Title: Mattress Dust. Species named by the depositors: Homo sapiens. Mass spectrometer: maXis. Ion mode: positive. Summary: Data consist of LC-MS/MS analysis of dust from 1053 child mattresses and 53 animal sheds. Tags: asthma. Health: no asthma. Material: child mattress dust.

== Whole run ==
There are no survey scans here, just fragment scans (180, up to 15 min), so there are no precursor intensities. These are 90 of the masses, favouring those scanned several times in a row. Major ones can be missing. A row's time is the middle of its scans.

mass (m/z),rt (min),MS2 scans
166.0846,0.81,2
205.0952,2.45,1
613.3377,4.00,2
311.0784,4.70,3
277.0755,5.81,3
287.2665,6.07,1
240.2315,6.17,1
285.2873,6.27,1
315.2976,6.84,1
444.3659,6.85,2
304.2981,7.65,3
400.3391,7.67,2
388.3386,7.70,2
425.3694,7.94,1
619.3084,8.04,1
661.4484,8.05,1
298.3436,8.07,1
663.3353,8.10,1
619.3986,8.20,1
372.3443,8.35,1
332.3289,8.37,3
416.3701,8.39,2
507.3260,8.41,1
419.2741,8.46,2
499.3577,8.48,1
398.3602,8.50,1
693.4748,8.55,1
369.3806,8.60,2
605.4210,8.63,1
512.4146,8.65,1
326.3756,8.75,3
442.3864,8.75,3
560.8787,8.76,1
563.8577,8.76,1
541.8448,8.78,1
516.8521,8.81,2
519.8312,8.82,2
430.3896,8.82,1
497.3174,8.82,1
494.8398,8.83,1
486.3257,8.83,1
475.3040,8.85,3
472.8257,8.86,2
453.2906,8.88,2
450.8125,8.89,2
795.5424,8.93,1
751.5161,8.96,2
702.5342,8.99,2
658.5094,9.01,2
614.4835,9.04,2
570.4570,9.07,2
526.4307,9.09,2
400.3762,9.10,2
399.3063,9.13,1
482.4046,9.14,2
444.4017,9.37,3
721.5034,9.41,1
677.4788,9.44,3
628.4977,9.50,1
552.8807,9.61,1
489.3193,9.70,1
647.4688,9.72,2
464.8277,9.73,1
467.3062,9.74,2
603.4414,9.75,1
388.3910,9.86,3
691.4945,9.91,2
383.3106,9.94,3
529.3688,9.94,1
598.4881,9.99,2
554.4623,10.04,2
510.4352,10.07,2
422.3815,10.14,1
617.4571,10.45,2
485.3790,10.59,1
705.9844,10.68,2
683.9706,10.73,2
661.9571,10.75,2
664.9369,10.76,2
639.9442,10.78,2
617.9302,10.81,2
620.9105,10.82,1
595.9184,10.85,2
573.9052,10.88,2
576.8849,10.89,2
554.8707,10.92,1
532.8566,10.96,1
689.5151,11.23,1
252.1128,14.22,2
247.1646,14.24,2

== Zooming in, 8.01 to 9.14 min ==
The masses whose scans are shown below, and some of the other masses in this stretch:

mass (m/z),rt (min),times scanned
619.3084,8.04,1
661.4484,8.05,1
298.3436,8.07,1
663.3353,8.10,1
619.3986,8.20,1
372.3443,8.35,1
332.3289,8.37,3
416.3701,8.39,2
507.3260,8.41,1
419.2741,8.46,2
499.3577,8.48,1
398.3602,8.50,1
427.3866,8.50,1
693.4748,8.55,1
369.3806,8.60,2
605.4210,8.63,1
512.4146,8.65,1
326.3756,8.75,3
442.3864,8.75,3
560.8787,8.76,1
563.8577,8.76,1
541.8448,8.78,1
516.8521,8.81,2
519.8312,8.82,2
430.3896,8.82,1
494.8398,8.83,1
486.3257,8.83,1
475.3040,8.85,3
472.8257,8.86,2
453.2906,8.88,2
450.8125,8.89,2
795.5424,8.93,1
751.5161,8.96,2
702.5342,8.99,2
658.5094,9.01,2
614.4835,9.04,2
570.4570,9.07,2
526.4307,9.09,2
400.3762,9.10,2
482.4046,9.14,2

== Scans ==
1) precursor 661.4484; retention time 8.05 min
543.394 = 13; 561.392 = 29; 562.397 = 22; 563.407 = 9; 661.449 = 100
Tentative composition C35H65O11+. This ion alone may not settle the call.

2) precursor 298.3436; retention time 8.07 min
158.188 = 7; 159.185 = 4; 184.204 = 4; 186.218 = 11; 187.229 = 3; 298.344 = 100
Ion formula C20H44N+; adduct and structure open. This scan alone may not settle the call.

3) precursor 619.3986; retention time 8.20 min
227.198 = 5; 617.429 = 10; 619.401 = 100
Tentative composition C30H60NaO11+. This scan alone may not settle the call.

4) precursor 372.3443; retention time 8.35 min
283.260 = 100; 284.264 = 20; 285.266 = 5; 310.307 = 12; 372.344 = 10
Tentative composition C22H46NO3+. Estimated probability 0.75.

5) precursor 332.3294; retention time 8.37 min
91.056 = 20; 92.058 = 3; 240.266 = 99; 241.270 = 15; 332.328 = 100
Tentatively dodecyl-[(4-ethylphenyl)methyl]-dimethylazanium, CCCCCCCCCCCC[N+](C)(C)Cc1ccc(CC)cc1 or a related isomer (C23H42N, [M]+). This scan alone may not settle the call. Estimated probability 0.54.

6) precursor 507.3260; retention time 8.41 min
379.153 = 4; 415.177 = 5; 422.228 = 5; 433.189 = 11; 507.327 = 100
Tentative composition C29H47O7+. This scan alone may not settle the call.

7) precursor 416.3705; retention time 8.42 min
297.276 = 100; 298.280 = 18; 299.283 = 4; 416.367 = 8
Tentative composition C24H50NO4+. Estimated probability 0.75.
Possible structures for C24H50NO4 [M]+ (probability):
CCCCCCCCCCCCCCCCC(=O)OCC[N+](C)(CCO)CCO (in silico), p=0.11
other, p=0.89

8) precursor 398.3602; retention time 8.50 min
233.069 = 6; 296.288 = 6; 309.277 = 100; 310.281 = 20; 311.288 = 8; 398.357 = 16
Ion formula C24H48NO3+; adduct and structure open. Estimated probability 0.96. Class: Fatty Acyls. This scan alone may not settle the call.
Possible structures for C24H48NO3 [M]+ (probability):
CCCCCCCCC=CCCCCCCCC(=O)OCC[N+](C)(C)CCO, p=0.18
other, p=0.82

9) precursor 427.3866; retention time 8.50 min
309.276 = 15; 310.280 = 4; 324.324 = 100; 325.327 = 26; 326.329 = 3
Tentatively carboxymethyl-dimethyl-[3-(octadecanoylamino)propyl]azanium, CCCCCCCCCCCCCCCCCC(=O)NCCC[N+](C)(C)CC(=O)[O-] or a related isomer (C25H50N2O3, [M+H]+). Estimated probability 0.68.

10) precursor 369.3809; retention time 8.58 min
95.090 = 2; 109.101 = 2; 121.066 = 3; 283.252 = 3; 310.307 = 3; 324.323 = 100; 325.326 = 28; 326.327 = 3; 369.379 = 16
Likely Stearamidopropyl dimethylamine, CCCCCCCCCCCCCCCCCC(=O)NCCCN(C)C or a close isomer (C23H48N2O, [M+H]+). Estimated probability 0.80. Class: Fatty Acyls.

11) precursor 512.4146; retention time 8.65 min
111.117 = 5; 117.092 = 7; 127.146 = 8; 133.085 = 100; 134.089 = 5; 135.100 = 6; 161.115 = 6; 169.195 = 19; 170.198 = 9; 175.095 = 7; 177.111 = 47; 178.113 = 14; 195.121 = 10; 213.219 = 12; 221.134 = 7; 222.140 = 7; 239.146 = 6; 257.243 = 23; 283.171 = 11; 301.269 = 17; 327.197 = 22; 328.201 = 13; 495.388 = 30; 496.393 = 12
Tentatively Dodecylheptaglycol, CCCCCCCCCCCCOCCOCCOCCOCCOCCOCCOCCO or a related isomer (C26H54O8, [M+NH4]+). Estimated probability 0.64. Class: Organooxygen compounds.

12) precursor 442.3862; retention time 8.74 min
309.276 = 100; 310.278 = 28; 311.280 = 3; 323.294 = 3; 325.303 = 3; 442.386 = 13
Tentative composition C26H52NO4+. This scan alone may not settle the call. Estimated probability 0.87.

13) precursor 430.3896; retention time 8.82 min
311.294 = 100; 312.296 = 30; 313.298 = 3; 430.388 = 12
Tentatively bis(2-hydroxyethyl)-methyl-(2-octadecanoyloxyethyl)azanium, CCCCCCCCCCCCCCCCCC(=O)OCC[N+](C)(CCO)CCO or a related isomer (C25H52NO4, [M]+). Estimated probability 0.62.

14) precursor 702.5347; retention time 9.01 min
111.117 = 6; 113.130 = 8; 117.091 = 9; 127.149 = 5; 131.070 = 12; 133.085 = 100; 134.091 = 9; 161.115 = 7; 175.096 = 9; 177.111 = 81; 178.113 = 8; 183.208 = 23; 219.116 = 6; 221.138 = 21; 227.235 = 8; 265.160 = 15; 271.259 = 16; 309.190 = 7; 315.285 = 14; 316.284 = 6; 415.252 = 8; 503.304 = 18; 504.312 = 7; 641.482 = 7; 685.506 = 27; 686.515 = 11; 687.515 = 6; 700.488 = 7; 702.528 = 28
Likely formula C35H72O12 ([M+NH4]+, ion C35H76NO12+). Estimated probability 0.80. Class: Organooxygen compounds.
Possible structures for C35H72O12 [M+NH4]+ (probability):
CCCCCCCCCCCCCOCCOCCOCCOCCOCCOCCOCCOCCOCCOCCOCCO, p=0.32
CC(C)CCCCCCCCCCOCCOCCOCCOCCOCCOCCOCCOCCOCCOCCOCCO, p=0.04
other, p=0.64

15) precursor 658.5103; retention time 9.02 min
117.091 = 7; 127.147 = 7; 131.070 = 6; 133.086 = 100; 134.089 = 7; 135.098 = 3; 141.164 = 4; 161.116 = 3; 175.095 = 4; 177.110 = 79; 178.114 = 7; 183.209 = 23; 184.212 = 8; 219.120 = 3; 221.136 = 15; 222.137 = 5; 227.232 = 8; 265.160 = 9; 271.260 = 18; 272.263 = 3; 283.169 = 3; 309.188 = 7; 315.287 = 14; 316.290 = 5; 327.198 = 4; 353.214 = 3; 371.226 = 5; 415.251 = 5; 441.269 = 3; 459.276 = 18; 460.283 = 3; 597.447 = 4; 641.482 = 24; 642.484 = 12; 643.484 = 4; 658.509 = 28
Tentatively C13-Alcohol-10-ethoxylate, CCCCCCCCCCCCCOCCOCCOCCOCCOCCOCCOCCOCCOCCOCCO or a related isomer (C33H68O11, [M+NH4]+). Estimated probability 0.52. Class: Organooxygen compounds.
Possible structures for C33H68O11 [M+NH4]+ (probability):
C13-Alcohol-10-ethoxylate, CCCCCCCCCCCCCOCCOCCOCCOCCOCCOCCOCCOCCOCCOCCO, p=0.41
CC(C)CCCCCCCCCCOCCOCCOCCOCCOCCOCCOCCOCCOCCOCCO, p=0.04
other, p=0.55

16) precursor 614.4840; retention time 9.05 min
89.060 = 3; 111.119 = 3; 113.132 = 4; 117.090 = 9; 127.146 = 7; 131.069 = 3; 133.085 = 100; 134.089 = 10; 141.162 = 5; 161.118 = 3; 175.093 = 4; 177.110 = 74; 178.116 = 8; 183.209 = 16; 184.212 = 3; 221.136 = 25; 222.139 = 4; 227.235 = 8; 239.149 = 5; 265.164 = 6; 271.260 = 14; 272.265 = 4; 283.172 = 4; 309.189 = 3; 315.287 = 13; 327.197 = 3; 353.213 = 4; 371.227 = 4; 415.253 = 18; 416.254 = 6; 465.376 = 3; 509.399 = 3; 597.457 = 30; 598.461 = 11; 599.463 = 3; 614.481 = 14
Tentatively CCCCCCCCCCCCCOCCOCCOCCOCCOCCOCCOCCOCCOCCO or a related isomer (C31H64O10, [M+NH4]+). Estimated probability 0.51. Class: Organooxygen compounds.
Possible structures for C31H64O10 [M+NH4]+ (probability):
CCCCCCCCCCCCCOCCOCCOCCOCCOCCOCCOCCOCCOCCO, p=0.37
CC(C)CCCCCCCCCCOCCOCCOCCOCCOCCOCCOCCOCCOCCO, p=0.06
CCCCCCCCCCC(C)COCCOCCOCCOCCOCCOCCOCCOCCOCCO, p=0.04
other, p=0.53

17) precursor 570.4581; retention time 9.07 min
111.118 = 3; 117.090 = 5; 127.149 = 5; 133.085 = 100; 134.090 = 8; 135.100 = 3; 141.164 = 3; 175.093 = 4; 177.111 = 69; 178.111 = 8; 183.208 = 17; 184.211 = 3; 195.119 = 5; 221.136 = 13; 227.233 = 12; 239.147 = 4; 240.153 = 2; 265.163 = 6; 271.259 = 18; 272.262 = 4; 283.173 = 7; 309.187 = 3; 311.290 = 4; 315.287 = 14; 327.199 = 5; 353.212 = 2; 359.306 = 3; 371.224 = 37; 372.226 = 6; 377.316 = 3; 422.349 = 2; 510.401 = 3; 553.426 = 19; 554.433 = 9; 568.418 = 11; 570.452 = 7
Likely formula C29H60O9 ([M+NH4]+, ion C29H64NO9+). Estimated probability 0.87. Class: Organooxygen compounds.
Possible structures for C29H60O9 [M+NH4]+ (probability):
CCCCCCCCCCCCCOCCOCCOCCOCCOCCOCCOCCOCCO, p=0.32
CC(C)CCCCCCCCCCOCCOCCOCCOCCOCCOCCOCCOCCO, p=0.07
other, p=0.61

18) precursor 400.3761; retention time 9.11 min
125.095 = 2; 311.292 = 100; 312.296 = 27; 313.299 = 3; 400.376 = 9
Tentatively 2-hydroxyethyl-dimethyl-(2-octadecanoyloxyethyl)azanium, CCCCCCCCCCCCCCCCCC(=O)OCC[N+](C)(C)CCO or a related isomer (C24H50NO3, [M]+). Estimated probability 0.59.

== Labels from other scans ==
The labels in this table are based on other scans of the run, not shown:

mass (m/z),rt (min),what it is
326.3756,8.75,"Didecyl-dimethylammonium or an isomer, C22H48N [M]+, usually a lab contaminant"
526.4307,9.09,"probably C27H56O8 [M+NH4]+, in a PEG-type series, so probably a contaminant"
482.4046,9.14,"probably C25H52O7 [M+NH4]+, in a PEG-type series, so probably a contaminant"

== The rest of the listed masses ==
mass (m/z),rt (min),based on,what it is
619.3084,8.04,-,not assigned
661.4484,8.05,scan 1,tentatively C35H65O11+
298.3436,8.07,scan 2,probably C20H44N+
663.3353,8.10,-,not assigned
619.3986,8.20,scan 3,tentatively C30H60NaO11+
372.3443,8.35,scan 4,tentatively C22H46NO3+
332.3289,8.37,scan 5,"tentatively dodecyl-[(4-ethylphenyl)methyl]-dimethylazanium or an isomer, C23H42N [M]+, usually a lab contaminant"
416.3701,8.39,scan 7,tentatively C24H50NO4+
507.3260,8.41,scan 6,tentatively C29H47O7+
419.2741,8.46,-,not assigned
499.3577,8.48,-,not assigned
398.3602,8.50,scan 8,probably C24H48NO3+
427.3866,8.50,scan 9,"tentatively carboxymethyl-dimethyl-[3-(octadecanoylamino)propyl]azanium or an isomer, C25H50N2O3 [M+H]+, usually a lab contaminant"
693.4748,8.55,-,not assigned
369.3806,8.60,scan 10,"likely Stearamidopropyl dimethylamine or an isomer, C23H48N2O [M+H]+, usually a lab contaminant"
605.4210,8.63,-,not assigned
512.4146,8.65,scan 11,"tentatively Dodecylheptaglycol or an isomer, C26H54O8 [M+NH4]+, usually a lab contaminant"
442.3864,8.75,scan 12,tentatively C26H52NO4+
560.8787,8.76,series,"probably an ethoxylated polymer, in a series 44.026 Da apart in neutral mass"
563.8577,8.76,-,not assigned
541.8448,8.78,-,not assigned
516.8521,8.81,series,"probably an ethoxylated polymer, in a series 44.026 Da apart in neutral mass"
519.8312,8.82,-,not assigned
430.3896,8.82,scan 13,"tentatively bis(2-hydroxyethyl)-methyl-(2-octadecanoyloxyethyl)azanium or an isomer, C25H52NO4 [M]+, usually a lab contaminant"
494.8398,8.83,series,"probably an ethoxylated polymer, in a series 44.026 Da apart in neutral mass"
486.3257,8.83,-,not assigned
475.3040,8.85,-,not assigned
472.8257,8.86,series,"probably an ethoxylated polymer, in a series 44.026 Da apart in neutral mass"
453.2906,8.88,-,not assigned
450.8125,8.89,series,"probably an ethoxylated polymer, in a series 44.026 Da apart in neutral mass"
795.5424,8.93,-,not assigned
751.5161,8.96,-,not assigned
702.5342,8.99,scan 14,"probably C35H72O12 [M+NH4]+, in a PEG-type series, so probably a contaminant"
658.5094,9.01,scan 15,"tentatively C13-Alcohol-10-ethoxylate or an isomer, C33H68O11 [M+NH4]+, usually a lab contaminant"
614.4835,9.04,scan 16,"tentatively CCCCCCCCCCCCCOCCOCCOCCOCCOCCOCCOCCOCCOCCO or an isomer, C31H64O10 [M+NH4]+, usually a lab contaminant"
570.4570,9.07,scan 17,"probably C29H60O9 [M+NH4]+, in a PEG-type series, so probably a contaminant"
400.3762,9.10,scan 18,"tentatively 2-hydroxyethyl-dimethyl-(2-octadecanoyloxyethyl)azanium or an isomer, C24H50NO3 [M]+, usually a lab contaminant"